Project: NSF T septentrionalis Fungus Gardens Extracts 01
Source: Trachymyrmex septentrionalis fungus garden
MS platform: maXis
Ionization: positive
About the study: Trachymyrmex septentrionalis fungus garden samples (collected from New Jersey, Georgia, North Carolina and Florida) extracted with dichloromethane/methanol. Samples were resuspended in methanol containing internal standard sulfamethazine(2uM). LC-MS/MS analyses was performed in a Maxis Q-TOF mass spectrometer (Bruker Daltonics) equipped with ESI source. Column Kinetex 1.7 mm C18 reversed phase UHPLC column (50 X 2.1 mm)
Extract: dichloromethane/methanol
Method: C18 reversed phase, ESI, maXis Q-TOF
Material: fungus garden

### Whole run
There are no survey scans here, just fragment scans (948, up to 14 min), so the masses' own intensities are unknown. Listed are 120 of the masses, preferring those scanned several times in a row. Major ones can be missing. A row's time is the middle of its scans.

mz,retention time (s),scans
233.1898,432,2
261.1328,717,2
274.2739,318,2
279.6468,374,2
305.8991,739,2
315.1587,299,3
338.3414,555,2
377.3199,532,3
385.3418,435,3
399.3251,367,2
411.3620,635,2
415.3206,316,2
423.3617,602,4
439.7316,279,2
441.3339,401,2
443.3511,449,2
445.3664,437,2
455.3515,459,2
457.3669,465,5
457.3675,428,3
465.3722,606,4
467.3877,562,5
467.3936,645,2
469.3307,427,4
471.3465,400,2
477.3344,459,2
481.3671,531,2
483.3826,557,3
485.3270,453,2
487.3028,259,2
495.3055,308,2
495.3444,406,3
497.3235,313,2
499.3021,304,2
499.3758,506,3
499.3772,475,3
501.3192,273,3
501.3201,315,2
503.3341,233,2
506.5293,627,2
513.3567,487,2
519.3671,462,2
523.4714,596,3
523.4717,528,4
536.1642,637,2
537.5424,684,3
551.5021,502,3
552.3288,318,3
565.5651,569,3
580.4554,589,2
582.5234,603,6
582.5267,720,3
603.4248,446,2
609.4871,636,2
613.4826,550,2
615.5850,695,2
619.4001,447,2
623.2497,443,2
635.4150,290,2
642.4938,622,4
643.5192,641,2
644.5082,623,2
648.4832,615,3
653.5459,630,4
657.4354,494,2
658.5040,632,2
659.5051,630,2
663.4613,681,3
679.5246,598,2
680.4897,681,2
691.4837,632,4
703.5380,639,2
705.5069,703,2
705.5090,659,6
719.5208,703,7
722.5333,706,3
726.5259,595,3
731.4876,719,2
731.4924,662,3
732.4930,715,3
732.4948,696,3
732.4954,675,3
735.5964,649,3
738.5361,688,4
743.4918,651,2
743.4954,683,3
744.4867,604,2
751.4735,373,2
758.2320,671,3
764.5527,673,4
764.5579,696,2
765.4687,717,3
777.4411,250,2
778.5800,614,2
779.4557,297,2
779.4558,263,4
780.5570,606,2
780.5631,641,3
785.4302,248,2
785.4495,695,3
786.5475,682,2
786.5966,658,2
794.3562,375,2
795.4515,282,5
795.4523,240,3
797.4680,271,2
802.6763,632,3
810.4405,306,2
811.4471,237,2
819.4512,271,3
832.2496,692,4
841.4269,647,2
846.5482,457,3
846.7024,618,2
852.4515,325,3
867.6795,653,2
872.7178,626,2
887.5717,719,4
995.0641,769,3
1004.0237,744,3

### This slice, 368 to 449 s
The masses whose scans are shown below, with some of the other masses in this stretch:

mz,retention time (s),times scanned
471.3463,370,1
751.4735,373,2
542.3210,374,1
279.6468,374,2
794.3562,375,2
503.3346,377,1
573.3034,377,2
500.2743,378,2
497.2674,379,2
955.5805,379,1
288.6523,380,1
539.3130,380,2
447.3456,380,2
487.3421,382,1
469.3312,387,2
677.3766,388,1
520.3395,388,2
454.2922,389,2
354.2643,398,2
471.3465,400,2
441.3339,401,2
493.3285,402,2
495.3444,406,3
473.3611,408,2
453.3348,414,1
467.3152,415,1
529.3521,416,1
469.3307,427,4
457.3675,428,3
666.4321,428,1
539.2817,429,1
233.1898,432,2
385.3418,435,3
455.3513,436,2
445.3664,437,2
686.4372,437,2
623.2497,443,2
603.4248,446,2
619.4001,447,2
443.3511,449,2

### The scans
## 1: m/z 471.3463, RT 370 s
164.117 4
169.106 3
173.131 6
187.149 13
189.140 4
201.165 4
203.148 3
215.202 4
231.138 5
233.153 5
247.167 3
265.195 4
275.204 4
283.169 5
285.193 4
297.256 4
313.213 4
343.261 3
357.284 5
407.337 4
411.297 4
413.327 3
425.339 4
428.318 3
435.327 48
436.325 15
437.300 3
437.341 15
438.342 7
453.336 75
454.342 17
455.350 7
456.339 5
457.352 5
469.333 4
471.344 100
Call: Composition C30H47O4+; not identified further.
Peak formulas, by exact mass: 231.138 = C15H19O2+; 233.153 = C15H21O2+; 265.195 = C20H25+; 283.169 = C19H23O2+; 435.327 = C30H43O2+ loss of 2 H2O; 453.336 = C30H45O3+ loss of H2O; 471.344 = C30H47O4+ (precursor)

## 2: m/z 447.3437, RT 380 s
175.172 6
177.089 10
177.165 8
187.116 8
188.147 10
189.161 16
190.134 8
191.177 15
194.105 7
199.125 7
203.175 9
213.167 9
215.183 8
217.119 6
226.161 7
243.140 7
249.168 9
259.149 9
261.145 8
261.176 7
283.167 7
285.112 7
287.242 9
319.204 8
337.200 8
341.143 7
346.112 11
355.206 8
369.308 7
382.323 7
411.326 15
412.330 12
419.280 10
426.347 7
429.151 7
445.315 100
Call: Best ion formula, uncertain: C26H48NaO4+.

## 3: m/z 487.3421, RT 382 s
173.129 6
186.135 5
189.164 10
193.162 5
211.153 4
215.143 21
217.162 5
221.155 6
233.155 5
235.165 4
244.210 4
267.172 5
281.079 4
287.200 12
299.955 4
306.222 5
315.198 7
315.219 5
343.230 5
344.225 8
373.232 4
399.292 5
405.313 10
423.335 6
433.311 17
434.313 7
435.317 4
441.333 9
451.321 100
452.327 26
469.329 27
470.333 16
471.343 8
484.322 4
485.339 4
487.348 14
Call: Composition C30H47O5+; not identified further.
Ranked candidates for C30H46O5 [M+H]+: Cimigenol-3-one, CC1CC2OC3(OC2C(C)(C)O)C1C1(C)CCC24CC25CCC(=O)C(C)(C)C5CCC4C1(C)C3O 14%; CC1CC2OC3(OC2C(C)(C)O)C1C1(C)CCC24CC25CCC(O)C(C)(C)C5CC=C4C1(C)C3O 6%; Resinacein D, CC(=CCCC(C)C1CCC2(C)C3=C(C(O)CC12C)C1(C)CCC(O)C(C)(C)C1CC3=O)C(=O)O 3%; not listed 77%
Peak formulas, by exact mass: 189.164 = C14H21+; 215.143 = C15H19O+; 287.200 = C19H27O2+; 405.313 = C29H41O+; 433.311 = C30H41O2+ loss of 3 H2O; 451.321 = C30H43O3+ loss of 2 H2O; 452.327 = C30H44O3+•; 469.329 = C30H45O4+ loss of H2O

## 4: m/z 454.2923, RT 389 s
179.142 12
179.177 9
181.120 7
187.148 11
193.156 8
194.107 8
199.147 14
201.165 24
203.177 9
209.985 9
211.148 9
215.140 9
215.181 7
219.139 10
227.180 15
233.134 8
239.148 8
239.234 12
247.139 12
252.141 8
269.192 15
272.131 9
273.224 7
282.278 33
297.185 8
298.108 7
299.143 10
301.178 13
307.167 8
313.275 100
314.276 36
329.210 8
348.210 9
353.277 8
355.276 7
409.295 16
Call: lysophosphatidylethanolamine; LPE 16:0; C21H44NO7P; [M+H]+. Branching and the place of the chain on the backbone are not determined.
Peak formulas, by exact mass: 179.142 = C12H19O+; 187.148 = C14H19+; 199.147 = C15H19+; 211.148 = C16H19+; 227.180 = C17H23+; 282.278 = C18H36NO+; 301.178 = C12H30O6P+; 307.167 = C14H28O5P+; 329.210 = C14H34O6P+

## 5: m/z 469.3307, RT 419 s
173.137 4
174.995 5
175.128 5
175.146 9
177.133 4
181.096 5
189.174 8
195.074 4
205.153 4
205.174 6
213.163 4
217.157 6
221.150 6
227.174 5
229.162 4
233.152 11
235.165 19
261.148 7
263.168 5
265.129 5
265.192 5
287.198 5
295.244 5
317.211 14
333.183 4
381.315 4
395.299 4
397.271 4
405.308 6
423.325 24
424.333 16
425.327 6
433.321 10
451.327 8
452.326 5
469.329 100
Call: C30H45O4+; most likely C30H44O4 as [M+H]+. No structure assigned.

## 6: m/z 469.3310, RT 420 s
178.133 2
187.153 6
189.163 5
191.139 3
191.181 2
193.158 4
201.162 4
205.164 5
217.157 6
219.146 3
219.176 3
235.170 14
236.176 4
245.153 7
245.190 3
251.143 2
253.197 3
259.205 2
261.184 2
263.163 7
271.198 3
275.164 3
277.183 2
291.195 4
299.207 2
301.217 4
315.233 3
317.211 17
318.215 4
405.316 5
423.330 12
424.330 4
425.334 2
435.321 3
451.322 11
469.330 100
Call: Composition C30H45O4+; not identified further.

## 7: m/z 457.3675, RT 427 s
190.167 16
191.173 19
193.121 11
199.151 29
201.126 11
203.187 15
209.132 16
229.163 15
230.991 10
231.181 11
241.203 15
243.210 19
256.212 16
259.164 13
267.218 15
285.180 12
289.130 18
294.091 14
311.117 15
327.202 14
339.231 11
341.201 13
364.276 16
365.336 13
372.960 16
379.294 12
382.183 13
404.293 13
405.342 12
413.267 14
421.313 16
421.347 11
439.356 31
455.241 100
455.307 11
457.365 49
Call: Composition C30H49O3+; not identified further. Some main peaks are unassigned, so the spectrum may be mixed.

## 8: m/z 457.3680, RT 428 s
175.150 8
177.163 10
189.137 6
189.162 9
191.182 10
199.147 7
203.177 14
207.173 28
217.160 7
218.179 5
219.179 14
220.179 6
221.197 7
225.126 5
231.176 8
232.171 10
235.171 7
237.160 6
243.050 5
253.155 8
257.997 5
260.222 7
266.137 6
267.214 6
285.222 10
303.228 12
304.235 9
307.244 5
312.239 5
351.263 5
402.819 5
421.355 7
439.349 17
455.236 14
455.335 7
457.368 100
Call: Best ion formula, uncertain: C30H49O3+.

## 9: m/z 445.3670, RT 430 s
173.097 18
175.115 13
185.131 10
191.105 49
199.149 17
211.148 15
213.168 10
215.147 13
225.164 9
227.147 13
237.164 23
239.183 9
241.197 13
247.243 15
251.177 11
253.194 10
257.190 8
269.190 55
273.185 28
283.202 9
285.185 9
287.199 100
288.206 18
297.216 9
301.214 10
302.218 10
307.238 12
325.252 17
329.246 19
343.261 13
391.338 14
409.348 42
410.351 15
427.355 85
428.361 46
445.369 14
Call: C29H49O3+; most likely C29H48O3 as [M+H]+. No structure assigned. Class: Steroids and steroid derivatives.
Peak formulas, by exact mass: 173.097 = C12H13O+; 199.149 = C15H19+; 211.148 = C16H19+; 225.164 = C17H21+; 237.164 = C18H21+; 247.243 = C18H31+; 257.190 = C18H25O+; 273.185 = C18H25O2+; 287.199 = C19H27O2+; 329.246 = C22H33O2+; 409.348 = C29H45O+ loss of 2 H2O; 427.355 = C29H47O2+ loss of H2O; 445.369 = C29H49O3+ (precursor)

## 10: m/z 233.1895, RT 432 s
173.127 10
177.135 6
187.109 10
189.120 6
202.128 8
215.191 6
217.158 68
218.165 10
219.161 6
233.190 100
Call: Best ion formula, uncertain: C16H25O+.
Peak formulas, by exact mass: 217.158 = C15H21O+ loss of CH4; 233.190 = C16H25O+ (precursor)

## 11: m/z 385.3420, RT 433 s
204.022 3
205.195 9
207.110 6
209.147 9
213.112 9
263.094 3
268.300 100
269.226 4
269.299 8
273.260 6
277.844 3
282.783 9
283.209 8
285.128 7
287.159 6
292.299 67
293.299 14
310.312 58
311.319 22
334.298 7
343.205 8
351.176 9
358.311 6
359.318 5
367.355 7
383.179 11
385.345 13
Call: Best ion formula, uncertain: C22H45N2O3+. A better scan would help confirm this.
Peak formulas, by exact mass: 205.195 = C15H25+; 268.300 = C18H38N+; 292.299 = C20H38N+ loss of C2H7NO3; 385.345 = C22H45N2O3+ (precursor)

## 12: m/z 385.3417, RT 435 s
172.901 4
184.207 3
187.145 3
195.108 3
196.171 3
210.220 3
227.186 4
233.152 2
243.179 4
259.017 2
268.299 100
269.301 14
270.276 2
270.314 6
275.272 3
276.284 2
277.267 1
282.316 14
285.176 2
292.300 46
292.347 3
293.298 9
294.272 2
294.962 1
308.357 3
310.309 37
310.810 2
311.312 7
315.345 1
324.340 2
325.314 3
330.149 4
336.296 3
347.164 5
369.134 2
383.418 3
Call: Best ion formula, uncertain: C22H45N2O3+. A better scan would help confirm this.
Peak formulas, by exact mass: 268.299 = C18H38N+; 282.316 = C19H40N+; 292.300 = C20H38N+ loss of C2H7NO3; 310.309 = C20H40NO+ loss of C2H5NO2

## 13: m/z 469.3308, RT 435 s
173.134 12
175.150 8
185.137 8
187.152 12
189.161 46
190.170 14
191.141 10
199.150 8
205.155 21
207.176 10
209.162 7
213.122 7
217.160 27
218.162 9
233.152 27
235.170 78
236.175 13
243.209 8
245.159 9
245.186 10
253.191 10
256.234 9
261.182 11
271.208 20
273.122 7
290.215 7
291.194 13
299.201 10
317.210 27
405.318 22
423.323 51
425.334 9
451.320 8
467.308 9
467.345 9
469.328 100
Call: Composition C30H45O4+; not identified further.

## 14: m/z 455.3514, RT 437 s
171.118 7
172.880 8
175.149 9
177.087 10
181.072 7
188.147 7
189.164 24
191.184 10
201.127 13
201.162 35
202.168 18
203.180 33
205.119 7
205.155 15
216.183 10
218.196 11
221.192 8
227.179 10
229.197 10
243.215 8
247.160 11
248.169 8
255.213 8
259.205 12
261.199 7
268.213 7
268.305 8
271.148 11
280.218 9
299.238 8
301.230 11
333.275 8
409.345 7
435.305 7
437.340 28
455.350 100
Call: Composition C30H47O3+; not identified further.

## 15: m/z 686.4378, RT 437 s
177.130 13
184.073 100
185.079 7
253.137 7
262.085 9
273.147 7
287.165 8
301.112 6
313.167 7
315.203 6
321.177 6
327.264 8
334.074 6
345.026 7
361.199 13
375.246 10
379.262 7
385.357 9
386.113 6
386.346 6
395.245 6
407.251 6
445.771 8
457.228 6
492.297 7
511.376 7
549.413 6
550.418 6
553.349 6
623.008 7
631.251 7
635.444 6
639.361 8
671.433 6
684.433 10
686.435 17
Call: Best ion formula, uncertain: C36H65NO9P+. Class: Glycerophospholipids.
Peak formulas, by exact mass: 184.073 = C5H15NO4P+; 262.085 = C10H17NO5P+; 273.147 = C17H21O3+; 361.199 = C14H34O8P+; 379.262 = C19H40O5P+; 549.413 = C33H57O6+; 553.349 = C27H54O9P+

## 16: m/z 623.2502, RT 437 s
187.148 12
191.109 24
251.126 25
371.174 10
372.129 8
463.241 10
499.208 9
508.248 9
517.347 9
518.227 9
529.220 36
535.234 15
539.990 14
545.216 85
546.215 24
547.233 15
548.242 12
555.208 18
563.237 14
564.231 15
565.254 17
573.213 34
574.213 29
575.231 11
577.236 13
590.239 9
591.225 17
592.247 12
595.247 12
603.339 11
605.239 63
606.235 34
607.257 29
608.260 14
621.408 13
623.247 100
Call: Best ion formula, uncertain: C35H35N4O7+. Class: Tetrapyrroles and derivatives.
Peak formulas, by exact mass: 187.148 = C14H19+; 251.126 = C12H17N3O3+•; 371.174 = C24H23N2O2+; 499.208 = C29H29N3O5+•; 508.248 = C33H34NO4+; 518.227 = C29H32N3O6+; 535.234 = C32H31N4O4+ loss of C3H4O3; 546.215 = C34H30N2O5+•; 547.233 = C33H31N4O4+ loss of C2H4O3; 565.254 = C34H35N3O5+•; 573.213 = C34H29N4O5+; 575.231 = C34H31N4O5+ loss of CH4O2; 591.225 = C34H31N4O6+ loss of CH4O; 605.239 = C35H33N4O6+ loss of H2O; 623.247 = C35H35N4O7+ (precursor)

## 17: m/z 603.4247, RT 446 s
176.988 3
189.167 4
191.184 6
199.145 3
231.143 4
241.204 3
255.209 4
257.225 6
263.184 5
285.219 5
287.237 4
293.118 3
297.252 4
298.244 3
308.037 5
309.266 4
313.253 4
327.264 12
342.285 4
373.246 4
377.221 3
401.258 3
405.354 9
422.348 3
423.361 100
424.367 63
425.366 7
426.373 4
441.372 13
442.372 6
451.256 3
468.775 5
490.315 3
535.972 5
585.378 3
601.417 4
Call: C36H59O7+; most likely C36H58O7 as [M+H]+. No structure assigned. Class: Prenol lipids.
Peak formulas, by exact mass: 257.225 = C19H29+; 263.184 = C13H27O5+; 287.237 = C20H31O+; 423.361 = C30H47O+; 441.372 = C30H49O2+

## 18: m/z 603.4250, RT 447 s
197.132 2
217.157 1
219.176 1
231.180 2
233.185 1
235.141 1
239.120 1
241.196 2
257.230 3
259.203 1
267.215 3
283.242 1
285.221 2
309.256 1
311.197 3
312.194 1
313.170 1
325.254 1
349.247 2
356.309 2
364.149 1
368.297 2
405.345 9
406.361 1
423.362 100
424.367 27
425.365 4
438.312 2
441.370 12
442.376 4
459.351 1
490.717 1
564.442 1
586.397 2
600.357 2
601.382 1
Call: C36H59O7+; most likely C36H58O7 as [M+H]+. No structure assigned. A better scan would help confirm this.
Peak formulas, by exact mass: 423.362 = C30H47O+

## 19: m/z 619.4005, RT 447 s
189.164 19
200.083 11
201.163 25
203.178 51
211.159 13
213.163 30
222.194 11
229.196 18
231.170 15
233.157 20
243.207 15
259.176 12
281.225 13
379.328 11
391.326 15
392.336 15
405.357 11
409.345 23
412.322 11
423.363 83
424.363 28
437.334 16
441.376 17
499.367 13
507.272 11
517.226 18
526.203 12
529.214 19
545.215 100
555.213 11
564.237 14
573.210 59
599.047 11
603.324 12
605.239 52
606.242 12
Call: Composition C39H55O6+; not identified further. A better scan would help confirm this. Some main peaks are unassigned, so the spectrum may be mixed.

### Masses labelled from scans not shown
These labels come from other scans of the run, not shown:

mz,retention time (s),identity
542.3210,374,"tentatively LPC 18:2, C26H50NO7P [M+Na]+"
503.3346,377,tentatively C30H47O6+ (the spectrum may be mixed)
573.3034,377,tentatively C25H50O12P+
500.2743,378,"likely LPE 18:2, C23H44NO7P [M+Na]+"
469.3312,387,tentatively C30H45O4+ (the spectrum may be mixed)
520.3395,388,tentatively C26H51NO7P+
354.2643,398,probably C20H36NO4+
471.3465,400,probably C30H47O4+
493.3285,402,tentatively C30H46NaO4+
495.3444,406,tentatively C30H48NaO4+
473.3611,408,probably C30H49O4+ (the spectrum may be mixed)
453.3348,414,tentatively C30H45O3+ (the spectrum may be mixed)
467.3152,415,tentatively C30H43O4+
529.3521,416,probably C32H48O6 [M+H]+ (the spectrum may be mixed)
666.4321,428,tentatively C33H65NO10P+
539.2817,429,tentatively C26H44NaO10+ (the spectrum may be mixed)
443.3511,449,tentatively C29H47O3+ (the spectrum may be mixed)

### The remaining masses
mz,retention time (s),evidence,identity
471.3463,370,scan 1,C30H47O4+
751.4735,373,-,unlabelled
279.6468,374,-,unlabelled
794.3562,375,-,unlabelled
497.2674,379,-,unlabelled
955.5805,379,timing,probably [2M+H]+ of the molecule that gives 500.2743 (likely LPE 18:2)
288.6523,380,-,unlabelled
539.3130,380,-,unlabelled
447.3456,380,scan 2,tentatively C26H48NaO4+
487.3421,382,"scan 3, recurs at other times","C30H47O5+ (perhaps background, or a peak's tail)"
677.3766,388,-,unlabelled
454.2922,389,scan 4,"LPE 16:0, C21H44NO7P [M+H]+"
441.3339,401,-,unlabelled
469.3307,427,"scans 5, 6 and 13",probably C30H44O4 [M+H]+
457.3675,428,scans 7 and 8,probably C30H49O3+ (the spectrum may be mixed)
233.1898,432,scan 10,tentatively C16H25O+
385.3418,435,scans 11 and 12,tentatively C22H45N2O3+
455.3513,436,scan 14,probably C30H47O3+
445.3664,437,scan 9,probably C29H48O3 [M+H]+
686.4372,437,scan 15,tentatively C36H65NO9P+
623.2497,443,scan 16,tentatively C35H35N4O7+
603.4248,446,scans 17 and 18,probably C36H58O7 [M+H]+
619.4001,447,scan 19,probably C39H55O6+ (the spectrum may be mixed)

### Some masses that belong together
- At 378 s, 2 masses probably come from one molecule, likely LPE 18:2 (C23H44NO7P): 500.2743 [M+Na]+ and 955.5805 [2M+H]+.